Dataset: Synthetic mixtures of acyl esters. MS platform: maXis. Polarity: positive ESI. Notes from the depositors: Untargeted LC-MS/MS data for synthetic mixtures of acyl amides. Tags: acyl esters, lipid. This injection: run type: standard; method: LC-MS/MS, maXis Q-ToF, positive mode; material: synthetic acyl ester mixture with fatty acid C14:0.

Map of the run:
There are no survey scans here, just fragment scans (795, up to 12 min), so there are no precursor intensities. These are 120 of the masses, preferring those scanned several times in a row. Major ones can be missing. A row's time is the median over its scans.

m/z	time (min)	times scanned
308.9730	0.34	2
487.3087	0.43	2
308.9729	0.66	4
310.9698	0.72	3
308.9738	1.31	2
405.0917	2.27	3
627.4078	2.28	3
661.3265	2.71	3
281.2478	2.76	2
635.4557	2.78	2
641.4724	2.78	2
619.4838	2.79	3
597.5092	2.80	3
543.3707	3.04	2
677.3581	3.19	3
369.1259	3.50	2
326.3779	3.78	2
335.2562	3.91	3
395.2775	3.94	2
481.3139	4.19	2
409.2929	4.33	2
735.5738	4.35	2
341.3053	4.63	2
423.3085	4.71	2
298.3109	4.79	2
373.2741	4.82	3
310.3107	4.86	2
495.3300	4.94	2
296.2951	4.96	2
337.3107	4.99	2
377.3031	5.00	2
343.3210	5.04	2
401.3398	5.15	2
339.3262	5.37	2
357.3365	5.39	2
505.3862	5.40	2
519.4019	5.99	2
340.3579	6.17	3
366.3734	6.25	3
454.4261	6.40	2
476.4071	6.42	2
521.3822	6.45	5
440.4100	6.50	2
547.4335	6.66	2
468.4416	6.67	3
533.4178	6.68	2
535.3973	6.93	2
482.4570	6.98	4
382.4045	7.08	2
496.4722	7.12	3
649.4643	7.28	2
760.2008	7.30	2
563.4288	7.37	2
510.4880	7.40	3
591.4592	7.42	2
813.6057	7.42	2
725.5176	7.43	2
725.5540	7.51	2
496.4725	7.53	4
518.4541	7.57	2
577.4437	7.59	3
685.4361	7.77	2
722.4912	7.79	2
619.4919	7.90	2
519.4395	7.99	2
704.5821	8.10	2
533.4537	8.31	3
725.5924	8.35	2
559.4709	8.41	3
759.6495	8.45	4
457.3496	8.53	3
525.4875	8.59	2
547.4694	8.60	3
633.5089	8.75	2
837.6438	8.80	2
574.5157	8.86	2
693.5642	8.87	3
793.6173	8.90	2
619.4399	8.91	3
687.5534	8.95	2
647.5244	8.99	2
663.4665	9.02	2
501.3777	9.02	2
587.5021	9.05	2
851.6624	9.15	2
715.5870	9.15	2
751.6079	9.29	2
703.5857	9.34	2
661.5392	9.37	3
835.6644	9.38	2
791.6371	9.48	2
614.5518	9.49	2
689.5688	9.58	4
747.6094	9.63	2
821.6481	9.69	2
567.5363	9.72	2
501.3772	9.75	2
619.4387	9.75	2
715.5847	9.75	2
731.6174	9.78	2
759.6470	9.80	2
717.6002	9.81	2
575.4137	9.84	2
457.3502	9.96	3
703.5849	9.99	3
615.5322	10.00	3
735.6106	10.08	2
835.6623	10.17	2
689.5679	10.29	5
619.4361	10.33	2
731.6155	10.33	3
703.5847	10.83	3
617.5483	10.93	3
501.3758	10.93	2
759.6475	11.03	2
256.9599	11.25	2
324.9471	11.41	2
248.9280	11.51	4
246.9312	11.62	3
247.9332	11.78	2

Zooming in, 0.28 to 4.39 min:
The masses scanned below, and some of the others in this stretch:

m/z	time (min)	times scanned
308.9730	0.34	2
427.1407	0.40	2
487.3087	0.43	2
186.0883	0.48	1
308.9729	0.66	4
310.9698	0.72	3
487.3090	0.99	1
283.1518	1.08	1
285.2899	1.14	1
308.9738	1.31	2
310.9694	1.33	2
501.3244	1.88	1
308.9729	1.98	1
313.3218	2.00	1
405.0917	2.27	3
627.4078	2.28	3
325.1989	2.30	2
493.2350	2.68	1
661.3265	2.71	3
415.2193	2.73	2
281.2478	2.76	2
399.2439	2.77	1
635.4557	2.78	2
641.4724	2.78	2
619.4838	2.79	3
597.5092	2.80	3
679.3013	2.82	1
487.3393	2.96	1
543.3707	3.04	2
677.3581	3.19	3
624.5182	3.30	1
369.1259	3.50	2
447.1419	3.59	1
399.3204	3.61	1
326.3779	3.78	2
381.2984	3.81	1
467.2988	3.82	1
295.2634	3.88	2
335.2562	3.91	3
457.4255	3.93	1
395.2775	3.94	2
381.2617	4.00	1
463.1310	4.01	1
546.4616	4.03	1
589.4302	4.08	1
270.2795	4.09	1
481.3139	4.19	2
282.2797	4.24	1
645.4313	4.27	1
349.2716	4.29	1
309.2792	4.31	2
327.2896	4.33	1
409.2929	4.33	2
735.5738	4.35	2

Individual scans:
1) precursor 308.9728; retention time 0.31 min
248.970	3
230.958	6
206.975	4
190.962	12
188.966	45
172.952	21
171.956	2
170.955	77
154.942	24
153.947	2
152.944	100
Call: Reads as inorganic or metal-containing ion. Estimated probability 0.80.

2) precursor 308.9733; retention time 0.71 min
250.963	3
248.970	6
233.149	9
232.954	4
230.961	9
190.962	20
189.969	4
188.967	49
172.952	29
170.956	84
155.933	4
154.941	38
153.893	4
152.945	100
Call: Reads as inorganic or metal-containing ion. Estimated probability 0.80.

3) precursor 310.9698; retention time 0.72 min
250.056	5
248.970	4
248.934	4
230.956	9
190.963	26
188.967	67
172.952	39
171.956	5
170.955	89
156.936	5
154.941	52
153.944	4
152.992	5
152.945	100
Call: Reads as inorganic or metal-containing ion. Estimated probability 0.80.

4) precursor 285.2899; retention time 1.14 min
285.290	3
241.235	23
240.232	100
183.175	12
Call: [M+H]+ of C17H36N2O; probably N-[3-(Dimethylamino)propyl]dodecanamide, CCCCCCCCCCCC(=O)NCCCN(C)C or a near isomer. Estimated probability 0.90.
Peak assignments:
  285.290: precursor
  240.232: C15H30NO+
  183.175: C12H23O+

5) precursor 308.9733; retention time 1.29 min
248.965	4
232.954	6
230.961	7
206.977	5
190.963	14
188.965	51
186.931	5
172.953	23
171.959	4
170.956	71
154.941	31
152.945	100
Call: Reads as inorganic or metal-containing ion. Estimated probability 0.80.

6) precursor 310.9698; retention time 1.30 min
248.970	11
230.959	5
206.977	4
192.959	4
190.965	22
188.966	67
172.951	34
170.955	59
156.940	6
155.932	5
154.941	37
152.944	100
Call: Reads as inorganic or metal-containing ion. Estimated probability 0.80.

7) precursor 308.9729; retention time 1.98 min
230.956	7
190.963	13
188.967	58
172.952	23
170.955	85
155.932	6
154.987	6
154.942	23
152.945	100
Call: Reads as inorganic or metal-containing ion. Estimated probability 0.80.

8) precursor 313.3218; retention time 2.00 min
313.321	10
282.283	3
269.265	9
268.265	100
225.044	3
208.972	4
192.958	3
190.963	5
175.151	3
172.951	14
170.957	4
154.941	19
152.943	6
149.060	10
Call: Composition C19H41N2O+; not identified further. This scan alone may not settle the call.

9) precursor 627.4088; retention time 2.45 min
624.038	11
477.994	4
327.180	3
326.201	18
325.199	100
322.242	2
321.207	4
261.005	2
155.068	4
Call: Best ion formula, uncertain: C32H60NaO10+. Estimated probability 0.87.
Peak assignments:
  325.199: C16H30NaO5+
  155.068: C6H12NaO3+

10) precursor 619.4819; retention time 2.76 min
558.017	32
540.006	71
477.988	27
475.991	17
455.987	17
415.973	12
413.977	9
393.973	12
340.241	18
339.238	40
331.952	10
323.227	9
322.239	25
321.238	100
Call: Composition C33H68N2O6P+; not identified further. This scan alone may not settle the call.

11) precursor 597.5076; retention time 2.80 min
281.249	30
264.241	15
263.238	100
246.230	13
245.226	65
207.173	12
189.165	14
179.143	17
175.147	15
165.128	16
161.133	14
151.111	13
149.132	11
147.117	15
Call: Composition C36H69O6+; not identified further.

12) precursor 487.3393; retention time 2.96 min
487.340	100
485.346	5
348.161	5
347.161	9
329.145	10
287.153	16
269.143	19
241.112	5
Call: Best ion formula, uncertain: C28H48NaO5+. This ion alone may not settle the call.

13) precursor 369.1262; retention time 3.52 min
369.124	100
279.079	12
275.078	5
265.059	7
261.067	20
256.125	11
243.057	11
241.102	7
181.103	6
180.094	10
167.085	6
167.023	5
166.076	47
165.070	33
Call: Composition C21H22O4P+; not identified further. Estimated probability 1.00. Class: Organic phosphoric acids and derivatives.
Peak assignments:
  369.124: precursor
  261.067: C14H14O3P+
  256.125: C20H16+•
  241.102: C19H13+
  167.085: C13H11+
  165.070: C13H9+

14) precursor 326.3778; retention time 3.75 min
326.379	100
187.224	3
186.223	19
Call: Best ion formula, uncertain: C22H48N+. This scan alone may not settle the call.

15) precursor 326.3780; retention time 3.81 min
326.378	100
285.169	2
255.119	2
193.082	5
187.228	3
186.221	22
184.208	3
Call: [M]+ of C22H48N; probably Didecyl-dimethylammonium, CCCCCCCCCC[N+](C)(C)CCCCCCCCCC or a near isomer. This scan alone may not settle the call. Estimated probability 0.89.
Peak assignments:
  326.378: precursor
  186.221: C12H28N+

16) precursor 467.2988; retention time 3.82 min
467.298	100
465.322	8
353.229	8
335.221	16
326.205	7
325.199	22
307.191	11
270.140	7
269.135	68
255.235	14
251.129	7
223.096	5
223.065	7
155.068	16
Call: C24H44NaO7+; most likely C24H44O7 as [M+Na]+. No structure assigned. Estimated probability 0.76.
Peak assignments:
  467.298: precursor
  353.229: C18H34NaO5+
  325.199: C16H30NaO5+
  269.135: C12H22NaO5+
  223.096: C12H15O4+
  155.068: C6H12NaO3+

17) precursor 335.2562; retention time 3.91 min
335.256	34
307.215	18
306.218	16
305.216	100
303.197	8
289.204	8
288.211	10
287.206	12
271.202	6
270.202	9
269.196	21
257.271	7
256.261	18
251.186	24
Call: Composition C19H36NaO3+; not identified further. This ion alone may not settle the call. Some main peaks are unassigned, so the spectrum may be mixed.

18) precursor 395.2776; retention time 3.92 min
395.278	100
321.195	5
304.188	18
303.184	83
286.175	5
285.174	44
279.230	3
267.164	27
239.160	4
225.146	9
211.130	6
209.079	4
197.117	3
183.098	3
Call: Best ion formula, uncertain: C21H40NaO5+. This scan alone may not settle the call. Some main peaks are unassigned, so the spectrum may be mixed.

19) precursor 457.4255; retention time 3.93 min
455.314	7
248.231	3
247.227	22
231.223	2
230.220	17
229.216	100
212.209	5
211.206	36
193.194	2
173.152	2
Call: Composition C28H57O4+; not identified further. Estimated probability 0.99.
Peak assignments:
  247.227: C14H31O3+
  229.216: C14H29O2+
  211.206: C14H27O+

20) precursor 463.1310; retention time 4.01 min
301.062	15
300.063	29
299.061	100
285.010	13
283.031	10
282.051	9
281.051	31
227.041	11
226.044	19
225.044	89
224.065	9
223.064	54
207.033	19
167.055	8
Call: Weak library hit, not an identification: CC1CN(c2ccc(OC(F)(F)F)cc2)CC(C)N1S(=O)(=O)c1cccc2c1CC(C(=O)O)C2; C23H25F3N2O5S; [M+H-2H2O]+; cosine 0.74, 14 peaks.

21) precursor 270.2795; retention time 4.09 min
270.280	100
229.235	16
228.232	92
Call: C17H36NO+; most likely C17H35NO as [M+H]+. No structure assigned. Estimated probability 0.99. Class: Fatty Acyls.
Peak assignments:
  270.280: precursor
  228.232: C14H30NO+

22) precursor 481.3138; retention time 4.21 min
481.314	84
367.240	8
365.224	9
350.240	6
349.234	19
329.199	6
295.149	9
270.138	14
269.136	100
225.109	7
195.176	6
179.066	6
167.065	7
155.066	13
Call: Best ion formula, uncertain: C25H46NaO7+. This scan alone may not settle the call. Estimated probability 0.72.
Peak assignments:
  481.314: precursor
  269.136: C12H22NaO5+
  225.109: C10H18NaO4+

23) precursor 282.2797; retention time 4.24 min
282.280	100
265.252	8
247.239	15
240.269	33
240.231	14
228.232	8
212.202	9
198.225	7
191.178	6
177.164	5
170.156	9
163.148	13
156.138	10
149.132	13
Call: C18H36NO+; most likely C18H35NO as [M+H]+. No structure assigned. Estimated probability 0.87.
Peak assignments:
  282.280: precursor
  265.252: C18H33O+
  240.269: C16H34N+
  240.231: C15H30NO+
  228.232: C14H30NO+
  156.138: C9H18NO+
  149.132: C11H17+

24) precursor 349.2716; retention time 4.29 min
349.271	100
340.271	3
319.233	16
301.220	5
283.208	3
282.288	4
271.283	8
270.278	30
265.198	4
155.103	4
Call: Composition C20H38NaO3+; not identified further. This ion alone may not settle the call.

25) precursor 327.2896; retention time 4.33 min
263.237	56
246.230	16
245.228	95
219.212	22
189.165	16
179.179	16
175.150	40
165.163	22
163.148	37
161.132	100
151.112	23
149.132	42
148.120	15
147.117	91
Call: C20H39O3+; most likely C20H38O3 as [M+H]+. No structure assigned. Estimated probability 0.98. Class: Fatty Acyls.
Peak assignments:
  263.237: C18H31O+
  179.179: C13H23+
  165.163: C12H21+
  163.148: C12H19+
  161.132: C12H17+
  151.112: C10H15O+
  149.132: C11H17+
  147.117: C11H15+

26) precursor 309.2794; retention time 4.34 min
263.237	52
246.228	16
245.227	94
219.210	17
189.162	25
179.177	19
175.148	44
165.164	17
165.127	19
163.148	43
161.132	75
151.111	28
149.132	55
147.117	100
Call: Appears at about the same time as scan 25, and the two masses fit one molecule, C20H38O3, as [M+H]+ there and [M+H-H2O]+ here. Going by this scan only: Tentatively the lipid FA 18:2 ethyl ester (C20H36O2, [M+H]+). Estimated probability 0.60.
Peak assignments:
  263.237: C18H31O+
  219.210: C16H27+
  165.164: C12H21+
  165.127: C11H17O+
  163.148: C12H19+
  161.132: C12H17+
  151.111: C10H15O+
  149.132: C11H17+
  147.117: C11H15+

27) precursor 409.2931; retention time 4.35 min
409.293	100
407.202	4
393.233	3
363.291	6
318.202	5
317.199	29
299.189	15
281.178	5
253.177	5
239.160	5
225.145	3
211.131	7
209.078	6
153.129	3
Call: Best ion formula, uncertain: C22H42NaO5+. This ion alone may not settle the call.

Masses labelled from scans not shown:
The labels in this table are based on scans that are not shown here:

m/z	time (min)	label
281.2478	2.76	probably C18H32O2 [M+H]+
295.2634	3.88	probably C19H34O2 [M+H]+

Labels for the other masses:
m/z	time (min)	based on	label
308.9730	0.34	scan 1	probably an inorganic or metal-containing ion
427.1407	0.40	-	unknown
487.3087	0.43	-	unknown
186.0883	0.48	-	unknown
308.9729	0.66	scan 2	probably an inorganic or metal-containing ion
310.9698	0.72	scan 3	probably an inorganic or metal-containing ion
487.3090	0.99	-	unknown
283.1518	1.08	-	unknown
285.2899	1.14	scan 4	likely N-[3-(Dimethylamino)propyl]dodecanamide or an isomer, C17H36N2O [M+H]+, usually a lab contaminant
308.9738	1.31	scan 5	probably an inorganic or metal-containing ion
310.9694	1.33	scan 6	probably an inorganic or metal-containing ion
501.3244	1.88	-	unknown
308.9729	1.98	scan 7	probably an inorganic or metal-containing ion
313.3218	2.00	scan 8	probably C19H41N2O+
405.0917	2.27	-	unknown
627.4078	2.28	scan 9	tentatively C32H60NaO10+
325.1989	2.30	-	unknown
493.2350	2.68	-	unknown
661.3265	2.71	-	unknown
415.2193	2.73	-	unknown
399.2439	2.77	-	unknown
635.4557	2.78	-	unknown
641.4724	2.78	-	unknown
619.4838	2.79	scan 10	probably C33H68N2O6P+
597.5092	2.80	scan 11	probably C36H69O6+
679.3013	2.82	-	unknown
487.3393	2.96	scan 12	tentatively C28H48NaO5+
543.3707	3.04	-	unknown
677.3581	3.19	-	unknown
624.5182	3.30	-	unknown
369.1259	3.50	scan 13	C21H22O4P+
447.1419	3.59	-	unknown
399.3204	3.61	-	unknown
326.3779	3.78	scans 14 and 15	likely Didecyl-dimethylammonium or an isomer, C22H48N [M]+, usually a lab contaminant
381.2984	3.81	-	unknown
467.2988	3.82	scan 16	probably C24H44O7 [M+Na]+
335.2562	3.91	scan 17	probably C19H36NaO3+ (the spectrum may be mixed)
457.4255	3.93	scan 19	C28H57O4+
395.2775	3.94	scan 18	tentatively C21H40NaO5+ (the spectrum may be mixed)
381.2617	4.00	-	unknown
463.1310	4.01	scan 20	unknown
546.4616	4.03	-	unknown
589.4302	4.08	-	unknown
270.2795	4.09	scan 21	probably C17H35NO [M+H]+
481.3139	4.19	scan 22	tentatively C25H46NaO7+
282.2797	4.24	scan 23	probably C18H35NO [M+H]+
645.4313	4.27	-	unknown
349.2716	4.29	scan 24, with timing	probably [M+Na]+ of the molecule that gives 327.2896 (C20H38O3)
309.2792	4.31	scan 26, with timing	tentatively FA 18:2 ethyl ester, C20H36O2 [M+H]+, though it may just be [M+H-H2O]+ of the molecule that gives 327.2896 (C20H38O3)
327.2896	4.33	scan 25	probably C20H38O3 [M+H]+
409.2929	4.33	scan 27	tentatively C22H42NaO5+
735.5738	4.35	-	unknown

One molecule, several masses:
- At 4.33 min, 2 masses probably come from one molecule, C20H38O3: 327.2896 [M+H]+ and 349.2716 [M+Na]+.